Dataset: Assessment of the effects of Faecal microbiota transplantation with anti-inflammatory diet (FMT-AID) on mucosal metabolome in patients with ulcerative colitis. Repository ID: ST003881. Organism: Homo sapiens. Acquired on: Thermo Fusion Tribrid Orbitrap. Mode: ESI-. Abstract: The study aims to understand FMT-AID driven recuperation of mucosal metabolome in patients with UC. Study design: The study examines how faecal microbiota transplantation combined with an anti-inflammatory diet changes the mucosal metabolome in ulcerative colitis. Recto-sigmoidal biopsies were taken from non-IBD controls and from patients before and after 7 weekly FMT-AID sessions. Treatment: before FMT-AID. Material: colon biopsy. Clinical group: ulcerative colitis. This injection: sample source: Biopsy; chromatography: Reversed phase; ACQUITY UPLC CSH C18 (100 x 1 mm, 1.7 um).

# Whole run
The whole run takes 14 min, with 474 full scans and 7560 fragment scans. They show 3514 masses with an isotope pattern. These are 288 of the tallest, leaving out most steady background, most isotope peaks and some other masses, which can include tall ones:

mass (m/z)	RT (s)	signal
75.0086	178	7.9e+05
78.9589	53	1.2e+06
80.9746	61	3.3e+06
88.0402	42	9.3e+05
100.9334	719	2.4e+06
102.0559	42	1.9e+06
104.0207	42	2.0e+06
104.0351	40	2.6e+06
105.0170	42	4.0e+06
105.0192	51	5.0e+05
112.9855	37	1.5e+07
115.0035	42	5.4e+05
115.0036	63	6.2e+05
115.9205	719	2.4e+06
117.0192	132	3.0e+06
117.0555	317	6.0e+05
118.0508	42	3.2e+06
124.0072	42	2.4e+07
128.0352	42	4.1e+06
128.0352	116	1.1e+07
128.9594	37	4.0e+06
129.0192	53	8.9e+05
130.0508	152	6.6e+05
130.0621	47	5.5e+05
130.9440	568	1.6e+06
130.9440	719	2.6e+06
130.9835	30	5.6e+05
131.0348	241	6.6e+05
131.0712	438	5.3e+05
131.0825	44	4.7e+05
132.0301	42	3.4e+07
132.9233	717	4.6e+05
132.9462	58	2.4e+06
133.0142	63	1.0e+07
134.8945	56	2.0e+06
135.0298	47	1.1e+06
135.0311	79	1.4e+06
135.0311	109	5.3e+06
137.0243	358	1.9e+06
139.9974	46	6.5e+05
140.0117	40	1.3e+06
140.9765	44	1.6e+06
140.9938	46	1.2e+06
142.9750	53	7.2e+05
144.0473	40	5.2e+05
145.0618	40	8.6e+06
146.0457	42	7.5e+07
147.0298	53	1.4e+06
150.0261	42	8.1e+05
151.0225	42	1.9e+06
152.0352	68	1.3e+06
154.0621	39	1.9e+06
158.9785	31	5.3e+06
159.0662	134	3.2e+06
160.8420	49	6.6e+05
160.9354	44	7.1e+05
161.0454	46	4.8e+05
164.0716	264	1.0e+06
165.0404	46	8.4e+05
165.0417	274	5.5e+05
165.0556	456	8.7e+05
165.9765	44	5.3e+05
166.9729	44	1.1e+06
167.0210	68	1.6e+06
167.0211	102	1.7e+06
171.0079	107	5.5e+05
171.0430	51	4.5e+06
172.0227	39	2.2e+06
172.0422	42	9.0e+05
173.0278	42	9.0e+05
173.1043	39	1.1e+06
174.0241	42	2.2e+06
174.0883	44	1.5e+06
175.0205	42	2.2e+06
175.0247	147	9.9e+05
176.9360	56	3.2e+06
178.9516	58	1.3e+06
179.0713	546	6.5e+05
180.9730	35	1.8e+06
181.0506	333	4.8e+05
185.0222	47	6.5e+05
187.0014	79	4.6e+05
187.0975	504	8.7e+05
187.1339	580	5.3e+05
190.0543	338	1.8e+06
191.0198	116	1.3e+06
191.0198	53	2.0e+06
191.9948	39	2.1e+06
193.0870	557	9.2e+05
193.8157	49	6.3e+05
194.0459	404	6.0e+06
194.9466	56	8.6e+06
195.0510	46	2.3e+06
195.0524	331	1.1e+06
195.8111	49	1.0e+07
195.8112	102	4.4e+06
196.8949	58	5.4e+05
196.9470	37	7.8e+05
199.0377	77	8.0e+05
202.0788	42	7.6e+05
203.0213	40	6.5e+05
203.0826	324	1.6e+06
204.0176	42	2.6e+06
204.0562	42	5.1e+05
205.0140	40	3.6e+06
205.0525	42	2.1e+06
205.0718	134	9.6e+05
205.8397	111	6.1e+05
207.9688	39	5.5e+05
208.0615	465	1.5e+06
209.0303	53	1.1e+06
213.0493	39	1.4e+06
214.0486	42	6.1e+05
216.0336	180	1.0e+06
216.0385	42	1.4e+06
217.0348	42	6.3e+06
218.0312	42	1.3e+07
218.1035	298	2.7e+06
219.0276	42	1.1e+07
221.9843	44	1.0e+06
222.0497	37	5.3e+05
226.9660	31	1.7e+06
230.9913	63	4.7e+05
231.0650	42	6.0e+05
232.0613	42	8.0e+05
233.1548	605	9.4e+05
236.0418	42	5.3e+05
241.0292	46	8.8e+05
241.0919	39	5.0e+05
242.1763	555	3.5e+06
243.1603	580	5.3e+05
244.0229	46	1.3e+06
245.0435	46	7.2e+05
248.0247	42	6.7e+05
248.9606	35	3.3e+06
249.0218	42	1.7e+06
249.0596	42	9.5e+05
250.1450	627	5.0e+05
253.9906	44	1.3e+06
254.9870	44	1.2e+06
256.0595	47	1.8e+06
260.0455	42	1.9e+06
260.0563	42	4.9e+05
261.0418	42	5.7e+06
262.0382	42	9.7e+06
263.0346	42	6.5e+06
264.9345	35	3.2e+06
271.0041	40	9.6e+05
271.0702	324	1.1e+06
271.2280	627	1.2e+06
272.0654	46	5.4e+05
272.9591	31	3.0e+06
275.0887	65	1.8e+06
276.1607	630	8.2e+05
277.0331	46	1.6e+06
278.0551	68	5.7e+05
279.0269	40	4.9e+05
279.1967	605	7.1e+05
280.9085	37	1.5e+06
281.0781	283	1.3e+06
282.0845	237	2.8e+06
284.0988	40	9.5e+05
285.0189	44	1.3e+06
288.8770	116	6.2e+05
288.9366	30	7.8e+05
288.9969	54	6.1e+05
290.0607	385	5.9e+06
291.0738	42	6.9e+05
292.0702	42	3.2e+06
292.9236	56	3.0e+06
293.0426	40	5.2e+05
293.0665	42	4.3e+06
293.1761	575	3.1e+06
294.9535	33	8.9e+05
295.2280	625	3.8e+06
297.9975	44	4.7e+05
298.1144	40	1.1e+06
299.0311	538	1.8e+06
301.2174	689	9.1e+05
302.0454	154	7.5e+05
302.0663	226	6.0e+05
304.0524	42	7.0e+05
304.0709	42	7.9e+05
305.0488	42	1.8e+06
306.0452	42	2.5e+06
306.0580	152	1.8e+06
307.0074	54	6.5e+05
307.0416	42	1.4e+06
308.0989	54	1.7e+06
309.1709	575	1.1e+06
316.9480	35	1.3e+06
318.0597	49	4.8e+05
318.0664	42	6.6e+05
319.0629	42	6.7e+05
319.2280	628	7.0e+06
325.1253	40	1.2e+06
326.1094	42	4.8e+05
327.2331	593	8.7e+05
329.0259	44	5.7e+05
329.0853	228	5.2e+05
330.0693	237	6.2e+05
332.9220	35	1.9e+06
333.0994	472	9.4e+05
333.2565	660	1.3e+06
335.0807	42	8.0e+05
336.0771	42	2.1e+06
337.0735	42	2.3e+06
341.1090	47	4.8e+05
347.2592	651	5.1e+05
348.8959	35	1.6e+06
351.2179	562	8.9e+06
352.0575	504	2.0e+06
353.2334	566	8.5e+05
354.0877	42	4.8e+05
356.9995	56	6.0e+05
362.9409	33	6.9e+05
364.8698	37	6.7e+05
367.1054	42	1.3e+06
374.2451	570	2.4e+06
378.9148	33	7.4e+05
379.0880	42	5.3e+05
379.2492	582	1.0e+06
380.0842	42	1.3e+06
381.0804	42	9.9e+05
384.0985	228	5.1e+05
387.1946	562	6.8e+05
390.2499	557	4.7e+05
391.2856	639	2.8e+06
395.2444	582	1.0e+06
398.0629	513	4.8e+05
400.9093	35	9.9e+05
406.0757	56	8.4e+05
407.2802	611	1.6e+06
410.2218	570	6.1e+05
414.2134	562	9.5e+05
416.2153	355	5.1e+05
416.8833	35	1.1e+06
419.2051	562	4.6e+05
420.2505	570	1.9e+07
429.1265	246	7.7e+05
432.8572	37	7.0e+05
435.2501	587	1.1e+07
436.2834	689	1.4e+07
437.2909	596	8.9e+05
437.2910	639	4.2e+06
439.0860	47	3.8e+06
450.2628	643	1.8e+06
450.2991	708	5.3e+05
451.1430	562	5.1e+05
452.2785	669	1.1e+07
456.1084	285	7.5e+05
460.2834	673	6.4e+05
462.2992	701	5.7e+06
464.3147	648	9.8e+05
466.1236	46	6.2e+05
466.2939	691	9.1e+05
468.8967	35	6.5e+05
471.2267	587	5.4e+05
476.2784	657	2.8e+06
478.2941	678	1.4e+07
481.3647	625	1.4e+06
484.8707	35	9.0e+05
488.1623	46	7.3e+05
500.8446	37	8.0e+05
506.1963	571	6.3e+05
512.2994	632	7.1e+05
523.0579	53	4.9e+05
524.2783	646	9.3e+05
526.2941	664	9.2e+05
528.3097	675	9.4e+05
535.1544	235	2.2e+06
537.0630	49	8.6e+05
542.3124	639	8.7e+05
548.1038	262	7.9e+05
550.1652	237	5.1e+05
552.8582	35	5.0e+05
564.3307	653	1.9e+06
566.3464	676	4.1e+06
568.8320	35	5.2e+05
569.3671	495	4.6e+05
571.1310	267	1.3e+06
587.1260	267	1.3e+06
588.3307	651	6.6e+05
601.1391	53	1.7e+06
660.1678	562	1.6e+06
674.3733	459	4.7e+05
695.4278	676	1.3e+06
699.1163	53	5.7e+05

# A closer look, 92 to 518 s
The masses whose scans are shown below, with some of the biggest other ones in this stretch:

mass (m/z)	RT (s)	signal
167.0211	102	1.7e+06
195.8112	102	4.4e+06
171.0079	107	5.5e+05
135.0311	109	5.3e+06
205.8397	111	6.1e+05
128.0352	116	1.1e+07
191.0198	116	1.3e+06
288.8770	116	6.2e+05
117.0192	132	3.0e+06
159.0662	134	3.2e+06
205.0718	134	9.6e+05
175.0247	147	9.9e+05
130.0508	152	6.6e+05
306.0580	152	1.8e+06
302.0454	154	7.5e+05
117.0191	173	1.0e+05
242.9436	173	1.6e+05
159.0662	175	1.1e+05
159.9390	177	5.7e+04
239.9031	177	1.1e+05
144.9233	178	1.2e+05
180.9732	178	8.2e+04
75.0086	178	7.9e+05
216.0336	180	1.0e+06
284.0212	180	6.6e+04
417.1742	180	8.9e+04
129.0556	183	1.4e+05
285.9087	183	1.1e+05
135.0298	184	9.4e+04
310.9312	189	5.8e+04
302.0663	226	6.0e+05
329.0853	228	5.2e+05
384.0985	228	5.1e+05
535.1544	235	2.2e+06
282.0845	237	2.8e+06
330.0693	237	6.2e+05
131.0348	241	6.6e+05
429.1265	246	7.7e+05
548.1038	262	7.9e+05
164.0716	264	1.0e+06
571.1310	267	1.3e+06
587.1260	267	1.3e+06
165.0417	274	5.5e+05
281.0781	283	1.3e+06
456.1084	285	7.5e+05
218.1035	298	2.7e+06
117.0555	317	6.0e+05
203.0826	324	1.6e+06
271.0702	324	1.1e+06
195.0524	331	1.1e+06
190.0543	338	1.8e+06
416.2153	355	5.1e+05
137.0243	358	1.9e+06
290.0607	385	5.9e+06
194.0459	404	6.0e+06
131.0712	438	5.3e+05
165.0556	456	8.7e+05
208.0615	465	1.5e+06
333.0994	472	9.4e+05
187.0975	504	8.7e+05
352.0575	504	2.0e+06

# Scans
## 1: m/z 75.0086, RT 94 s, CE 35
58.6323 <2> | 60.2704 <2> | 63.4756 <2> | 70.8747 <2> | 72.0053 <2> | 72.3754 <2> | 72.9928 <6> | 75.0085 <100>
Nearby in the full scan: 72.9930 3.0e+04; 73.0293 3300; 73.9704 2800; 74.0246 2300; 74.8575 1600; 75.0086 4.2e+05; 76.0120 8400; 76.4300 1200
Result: Best ion formula, uncertain: C2H3O3-.

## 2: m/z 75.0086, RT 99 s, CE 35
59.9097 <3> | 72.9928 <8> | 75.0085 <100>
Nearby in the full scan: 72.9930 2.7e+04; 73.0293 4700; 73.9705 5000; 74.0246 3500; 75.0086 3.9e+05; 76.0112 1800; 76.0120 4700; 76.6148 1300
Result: Composition C2H3O3-; not identified further. A better scan would help confirm this.

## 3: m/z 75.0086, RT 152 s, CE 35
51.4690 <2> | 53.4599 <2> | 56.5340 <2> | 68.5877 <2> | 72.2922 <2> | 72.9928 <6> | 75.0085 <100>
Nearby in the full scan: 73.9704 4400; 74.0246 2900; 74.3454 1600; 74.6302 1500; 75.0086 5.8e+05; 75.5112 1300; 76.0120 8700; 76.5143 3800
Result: Composition C2H3O3-; not identified further. A better scan would help confirm this.

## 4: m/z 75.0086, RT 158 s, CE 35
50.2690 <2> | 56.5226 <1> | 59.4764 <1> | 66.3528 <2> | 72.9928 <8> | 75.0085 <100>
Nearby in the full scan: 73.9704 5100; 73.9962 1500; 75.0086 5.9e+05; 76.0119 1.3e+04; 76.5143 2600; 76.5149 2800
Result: Composition C2H3O3-; not identified further. A better scan would help confirm this.

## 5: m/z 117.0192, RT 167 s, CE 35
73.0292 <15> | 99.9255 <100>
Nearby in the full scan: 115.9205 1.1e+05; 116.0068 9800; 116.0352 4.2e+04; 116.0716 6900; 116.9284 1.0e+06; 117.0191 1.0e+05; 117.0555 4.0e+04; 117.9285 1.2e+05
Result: Composition C4H5O4-; not identified further. Some main peaks are unassigned, so the spectrum may be mixed. The spectrum may be mixed.

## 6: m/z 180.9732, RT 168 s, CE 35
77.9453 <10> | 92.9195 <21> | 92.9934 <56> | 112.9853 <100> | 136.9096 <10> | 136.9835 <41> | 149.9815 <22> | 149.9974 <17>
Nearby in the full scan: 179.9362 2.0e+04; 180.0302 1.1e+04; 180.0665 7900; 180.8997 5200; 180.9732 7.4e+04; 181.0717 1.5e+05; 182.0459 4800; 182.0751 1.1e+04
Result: Likely Trifluoroacetic acid, O=C(O)C(F)(F)F (C2HF3O2, [M-H+HCOONa]-). This ion alone may not settle the call. Confidence 0.72. The spectrum may be mixed.
Annotated peaks:
  112.9853 C2F3O2-
  136.9835 C2HF3NaO2-

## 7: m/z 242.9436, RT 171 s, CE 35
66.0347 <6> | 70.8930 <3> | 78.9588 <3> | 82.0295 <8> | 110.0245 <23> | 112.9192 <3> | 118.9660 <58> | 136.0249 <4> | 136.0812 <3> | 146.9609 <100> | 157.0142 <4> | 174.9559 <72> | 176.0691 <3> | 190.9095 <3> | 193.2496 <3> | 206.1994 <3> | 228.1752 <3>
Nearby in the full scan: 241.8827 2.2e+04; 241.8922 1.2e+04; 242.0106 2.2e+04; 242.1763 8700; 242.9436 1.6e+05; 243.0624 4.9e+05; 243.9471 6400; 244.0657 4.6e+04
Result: Reads as inorganic or metal-containing ion. A better scan would help confirm this. Confidence 0.78. The spectrum may be mixed.

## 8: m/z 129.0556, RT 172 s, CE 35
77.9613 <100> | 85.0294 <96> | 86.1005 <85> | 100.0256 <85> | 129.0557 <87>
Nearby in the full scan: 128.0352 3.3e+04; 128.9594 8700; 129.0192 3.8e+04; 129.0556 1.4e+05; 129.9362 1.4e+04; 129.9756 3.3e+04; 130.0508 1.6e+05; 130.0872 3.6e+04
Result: Best ion formula, uncertain: C6H9O3-. Some main peaks are unassigned, so the spectrum may be mixed.

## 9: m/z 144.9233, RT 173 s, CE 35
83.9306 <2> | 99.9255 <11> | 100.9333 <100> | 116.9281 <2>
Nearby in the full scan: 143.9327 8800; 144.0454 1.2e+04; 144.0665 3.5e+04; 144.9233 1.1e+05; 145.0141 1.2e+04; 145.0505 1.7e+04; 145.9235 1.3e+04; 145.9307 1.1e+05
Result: Reads as inorganic or metal-containing ion. Confidence 0.80.

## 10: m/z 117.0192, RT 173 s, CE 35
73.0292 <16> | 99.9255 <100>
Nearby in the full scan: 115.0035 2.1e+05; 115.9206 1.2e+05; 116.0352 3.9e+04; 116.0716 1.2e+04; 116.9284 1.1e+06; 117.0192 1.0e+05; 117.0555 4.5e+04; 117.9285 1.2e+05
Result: Composition C4H5O4-; not identified further. The spectrum may be mixed.

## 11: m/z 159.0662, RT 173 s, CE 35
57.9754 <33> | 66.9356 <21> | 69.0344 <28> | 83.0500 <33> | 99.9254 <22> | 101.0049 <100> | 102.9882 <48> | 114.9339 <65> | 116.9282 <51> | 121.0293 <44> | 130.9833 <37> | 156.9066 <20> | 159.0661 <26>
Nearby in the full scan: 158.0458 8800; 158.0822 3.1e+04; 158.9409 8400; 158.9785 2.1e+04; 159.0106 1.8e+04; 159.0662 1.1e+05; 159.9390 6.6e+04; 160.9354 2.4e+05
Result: Best ion formula, uncertain: C7H11O4-. A better scan would help confirm this. Some main peaks are unassigned, so the spectrum may be mixed.

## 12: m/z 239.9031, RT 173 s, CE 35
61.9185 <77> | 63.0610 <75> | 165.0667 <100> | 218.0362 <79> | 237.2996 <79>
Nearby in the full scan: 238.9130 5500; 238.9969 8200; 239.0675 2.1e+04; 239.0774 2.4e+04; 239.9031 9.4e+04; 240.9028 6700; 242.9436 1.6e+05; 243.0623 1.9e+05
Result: Reads as inorganic or metal-containing ion. A better scan would help confirm this. Confidence 0.78.

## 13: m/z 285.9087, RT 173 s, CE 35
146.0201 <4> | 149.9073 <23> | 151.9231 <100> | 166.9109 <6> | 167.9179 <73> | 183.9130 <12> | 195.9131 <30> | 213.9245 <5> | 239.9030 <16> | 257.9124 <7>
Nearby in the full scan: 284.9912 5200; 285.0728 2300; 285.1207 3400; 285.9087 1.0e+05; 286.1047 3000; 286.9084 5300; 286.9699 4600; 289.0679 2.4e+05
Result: Reads as inorganic or metal-containing ion. Confidence 0.80.

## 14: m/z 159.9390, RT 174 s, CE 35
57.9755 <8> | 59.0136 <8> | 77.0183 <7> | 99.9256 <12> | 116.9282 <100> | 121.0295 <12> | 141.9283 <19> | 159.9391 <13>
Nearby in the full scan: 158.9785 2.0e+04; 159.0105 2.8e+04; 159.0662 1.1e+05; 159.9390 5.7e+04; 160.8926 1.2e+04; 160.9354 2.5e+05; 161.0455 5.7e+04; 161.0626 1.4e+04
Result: Reads as inorganic or metal-containing ion. Confidence 0.80.

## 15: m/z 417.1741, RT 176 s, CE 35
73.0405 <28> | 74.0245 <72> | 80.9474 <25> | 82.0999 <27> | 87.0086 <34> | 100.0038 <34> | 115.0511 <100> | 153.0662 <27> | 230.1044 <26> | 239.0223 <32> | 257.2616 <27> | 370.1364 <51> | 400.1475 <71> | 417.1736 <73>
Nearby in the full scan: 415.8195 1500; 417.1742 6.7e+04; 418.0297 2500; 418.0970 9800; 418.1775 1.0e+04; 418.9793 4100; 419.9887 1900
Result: Losses from the precursor: NH3 to 400.1475.

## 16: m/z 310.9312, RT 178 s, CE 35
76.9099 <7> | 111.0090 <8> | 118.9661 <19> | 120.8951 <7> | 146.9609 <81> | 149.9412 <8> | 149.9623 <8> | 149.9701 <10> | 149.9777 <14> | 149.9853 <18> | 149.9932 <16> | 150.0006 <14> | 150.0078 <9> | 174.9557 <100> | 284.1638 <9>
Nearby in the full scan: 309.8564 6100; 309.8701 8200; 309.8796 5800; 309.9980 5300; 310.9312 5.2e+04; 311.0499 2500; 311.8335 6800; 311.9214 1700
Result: Reads as inorganic or metal-containing ion. Confidence 0.80.

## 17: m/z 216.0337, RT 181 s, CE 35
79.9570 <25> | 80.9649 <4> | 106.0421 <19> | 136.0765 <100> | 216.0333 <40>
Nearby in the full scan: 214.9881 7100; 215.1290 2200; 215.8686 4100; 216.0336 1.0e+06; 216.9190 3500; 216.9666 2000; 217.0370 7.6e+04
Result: Likely Tyramine O-sulfate, NCCc1ccc(OS(=O)(=O)O)cc1 (C8H11NO4S, [M-H]-). Confidence 0.73. Likely class: Organic sulfuric acids and derivatives.
Annotated peaks:
  80.9649 HO3S-
  106.0421 C7H6O-•
  136.0765 C8H10NO- (*Oc1ccc(CCN)cc1)
  216.0333 C8H10NO4S- precursor
Candidates for C8H11NO4S [M-H]-, with the chance of each:
  Tyramine O-sulfate, NCCc1ccc(OS(=O)(=O)O)cc1 (73%)
  m-tyramine sulfate, NCCc1cccc(OS(=O)(=O)O)c1 (4%)
  other (23%)

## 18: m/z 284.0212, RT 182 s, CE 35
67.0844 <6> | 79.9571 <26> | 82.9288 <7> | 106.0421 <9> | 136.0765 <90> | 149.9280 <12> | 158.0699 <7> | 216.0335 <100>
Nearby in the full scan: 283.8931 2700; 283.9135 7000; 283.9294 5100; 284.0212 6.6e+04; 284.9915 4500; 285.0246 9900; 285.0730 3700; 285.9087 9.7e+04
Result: Appears at about the same time as scan 17, and the two masses fit one molecule, C8H11NO4S, as [M-H]- there and [M-H+HCOONa]- here. [M-H+HCOONa]- of C8H11NO4S; best candidate, uncertain: Tyramine O-sulfate, NCCc1ccc(OS(=O)(=O)O)cc1. Confidence 0.62. Likely class: Organic sulfuric acids and derivatives. This ion alone may not settle the call.
Annotated peaks:
  136.0765 C8H10NO-
  216.0335 C8H10NO4S-

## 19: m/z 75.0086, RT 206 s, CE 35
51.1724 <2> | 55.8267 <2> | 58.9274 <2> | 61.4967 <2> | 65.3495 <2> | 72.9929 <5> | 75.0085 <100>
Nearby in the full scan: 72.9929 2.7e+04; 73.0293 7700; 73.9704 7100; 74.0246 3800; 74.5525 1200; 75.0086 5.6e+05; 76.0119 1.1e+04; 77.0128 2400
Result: Composition C2H3O3-; not identified further. A better scan would help confirm this.

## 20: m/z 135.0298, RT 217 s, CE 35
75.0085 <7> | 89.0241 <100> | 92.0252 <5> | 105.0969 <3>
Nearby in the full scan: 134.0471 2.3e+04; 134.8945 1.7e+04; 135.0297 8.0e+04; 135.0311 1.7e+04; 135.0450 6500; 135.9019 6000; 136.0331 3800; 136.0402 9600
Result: Composition C4H7O5-; not identified further. Confidence 1.00.
Annotated peaks:
  75.0085 C2H3O3-
  89.0241 C3H5O3-

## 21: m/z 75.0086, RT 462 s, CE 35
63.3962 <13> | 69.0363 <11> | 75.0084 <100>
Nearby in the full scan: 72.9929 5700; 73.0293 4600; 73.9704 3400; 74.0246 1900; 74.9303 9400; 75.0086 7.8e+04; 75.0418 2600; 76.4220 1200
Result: Composition C2H3O3-; not identified further. A better scan would help confirm this.

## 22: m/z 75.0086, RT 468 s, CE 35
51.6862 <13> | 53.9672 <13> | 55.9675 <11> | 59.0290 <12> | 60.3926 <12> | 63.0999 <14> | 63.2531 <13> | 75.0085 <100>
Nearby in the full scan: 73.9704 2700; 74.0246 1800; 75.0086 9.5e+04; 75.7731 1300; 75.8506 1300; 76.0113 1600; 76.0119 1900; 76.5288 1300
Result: Composition C2H3O3-; not identified further. A better scan would help confirm this.

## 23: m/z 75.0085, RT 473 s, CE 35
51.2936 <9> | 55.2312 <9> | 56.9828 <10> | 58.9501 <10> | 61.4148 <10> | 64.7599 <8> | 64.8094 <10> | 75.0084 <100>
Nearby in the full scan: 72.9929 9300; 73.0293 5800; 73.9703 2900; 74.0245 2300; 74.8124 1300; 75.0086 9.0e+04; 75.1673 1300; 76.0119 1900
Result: Composition C2H3O3-; not identified further. May be an in-source fragment.

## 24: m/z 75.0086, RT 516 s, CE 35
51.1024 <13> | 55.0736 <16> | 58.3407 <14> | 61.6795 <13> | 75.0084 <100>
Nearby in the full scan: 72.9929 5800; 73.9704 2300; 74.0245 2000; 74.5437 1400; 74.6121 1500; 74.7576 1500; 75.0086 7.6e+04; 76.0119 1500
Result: Composition C2H3O3-; not identified further. May be an in-source fragment.

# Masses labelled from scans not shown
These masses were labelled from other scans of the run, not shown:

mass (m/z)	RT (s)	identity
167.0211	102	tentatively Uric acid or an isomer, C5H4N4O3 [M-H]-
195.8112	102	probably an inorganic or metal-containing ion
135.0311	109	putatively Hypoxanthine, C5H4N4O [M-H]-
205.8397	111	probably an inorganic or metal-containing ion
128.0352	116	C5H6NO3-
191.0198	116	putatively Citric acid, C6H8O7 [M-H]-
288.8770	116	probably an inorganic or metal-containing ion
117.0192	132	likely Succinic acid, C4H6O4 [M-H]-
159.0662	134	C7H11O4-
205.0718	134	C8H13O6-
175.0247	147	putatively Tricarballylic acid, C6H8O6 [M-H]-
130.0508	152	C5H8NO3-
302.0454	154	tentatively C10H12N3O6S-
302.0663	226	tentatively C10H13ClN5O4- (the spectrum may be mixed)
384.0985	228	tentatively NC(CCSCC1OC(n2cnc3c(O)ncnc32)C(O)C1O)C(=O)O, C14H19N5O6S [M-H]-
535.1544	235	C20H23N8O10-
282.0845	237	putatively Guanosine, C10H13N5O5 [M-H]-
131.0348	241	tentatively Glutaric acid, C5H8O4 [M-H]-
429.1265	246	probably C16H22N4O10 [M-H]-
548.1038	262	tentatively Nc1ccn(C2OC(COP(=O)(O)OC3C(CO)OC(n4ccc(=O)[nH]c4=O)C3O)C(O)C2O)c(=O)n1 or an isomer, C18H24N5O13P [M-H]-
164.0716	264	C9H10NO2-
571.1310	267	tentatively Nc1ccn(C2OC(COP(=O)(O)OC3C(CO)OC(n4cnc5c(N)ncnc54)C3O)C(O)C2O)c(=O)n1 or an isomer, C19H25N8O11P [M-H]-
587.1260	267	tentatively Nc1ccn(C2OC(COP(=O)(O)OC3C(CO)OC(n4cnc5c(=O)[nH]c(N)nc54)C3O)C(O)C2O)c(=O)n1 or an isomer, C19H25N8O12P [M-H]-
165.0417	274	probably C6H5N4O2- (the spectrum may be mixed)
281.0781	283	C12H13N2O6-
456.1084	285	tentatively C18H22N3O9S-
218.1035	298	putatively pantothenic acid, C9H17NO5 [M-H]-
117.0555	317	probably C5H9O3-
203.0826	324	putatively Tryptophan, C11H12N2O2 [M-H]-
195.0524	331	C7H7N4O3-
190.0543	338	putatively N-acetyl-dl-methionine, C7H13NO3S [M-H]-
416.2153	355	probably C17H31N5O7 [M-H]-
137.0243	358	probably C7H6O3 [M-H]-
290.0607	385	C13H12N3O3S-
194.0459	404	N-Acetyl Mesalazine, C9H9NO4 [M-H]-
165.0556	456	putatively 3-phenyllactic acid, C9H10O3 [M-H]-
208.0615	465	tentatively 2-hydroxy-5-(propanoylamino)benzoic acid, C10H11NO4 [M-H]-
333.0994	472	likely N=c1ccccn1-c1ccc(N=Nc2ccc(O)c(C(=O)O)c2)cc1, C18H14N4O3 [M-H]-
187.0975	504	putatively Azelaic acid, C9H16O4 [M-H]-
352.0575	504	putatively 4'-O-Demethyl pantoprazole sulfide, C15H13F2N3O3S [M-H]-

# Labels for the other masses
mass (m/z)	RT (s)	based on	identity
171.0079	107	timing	probably [M+Cl]- of the molecule that gives 135.0311 (putatively Hypoxanthine)
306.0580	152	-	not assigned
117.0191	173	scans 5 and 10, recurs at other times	probably C4H5O4- (the spectrum may be mixed) (perhaps background, or a peak's tail)
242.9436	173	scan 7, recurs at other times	probably an inorganic or metal-containing ion (perhaps background, or a peak's tail)
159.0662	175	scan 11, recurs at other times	tentatively C7H11O4- (the spectrum may be mixed) (perhaps background, or a peak's tail)
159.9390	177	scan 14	probably an inorganic or metal-containing ion
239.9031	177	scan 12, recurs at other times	probably an inorganic or metal-containing ion (perhaps background, or a peak's tail)
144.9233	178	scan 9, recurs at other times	probably an inorganic or metal-containing ion (perhaps background, or a peak's tail)
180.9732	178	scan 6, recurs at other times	likely Trifluoroacetic acid, C2HF3O2 [M-H+HCOONa]- (the spectrum may be mixed), usually a lab contaminant (perhaps background, or a peak's tail)
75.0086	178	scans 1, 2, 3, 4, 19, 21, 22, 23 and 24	tentatively C2H3O3-
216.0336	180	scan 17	likely Tyramine O-sulfate, C8H11NO4S [M-H]-
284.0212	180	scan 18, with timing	probably [M-H+HCOONa]- of the molecule that gives 216.0336 (likely Tyramine O-sulfate)
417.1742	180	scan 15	not assigned
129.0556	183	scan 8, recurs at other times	tentatively C6H9O3- (the spectrum may be mixed) (perhaps background, or a peak's tail)
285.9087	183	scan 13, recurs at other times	probably an inorganic or metal-containing ion (perhaps background, or a peak's tail)
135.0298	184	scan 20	C4H7O5-
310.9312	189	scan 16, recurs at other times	probably an inorganic or metal-containing ion (perhaps background, or a peak's tail)
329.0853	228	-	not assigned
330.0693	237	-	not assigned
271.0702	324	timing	probably [M-H+HCOONa]- of the molecule that gives 203.0826 (putatively Tryptophan)
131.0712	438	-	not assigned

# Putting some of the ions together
- At 109 s, 2 masses probably come from one molecule, putatively Hypoxanthine (C5H4N4O): 135.0311 [M-H]- and 171.0079 [M+Cl]-.
- At 180 s, 2 masses probably come from one molecule, likely Tyramine O-sulfate (C8H11NO4S): 216.0336 [M-H]- and 284.0212 [M-H+HCOONa]-.
- At 324 s, 2 masses probably come from one molecule, putatively Tryptophan (C11H12N2O2): 203.0826 [M-H]- and 271.0702 [M-H+HCOONa]-.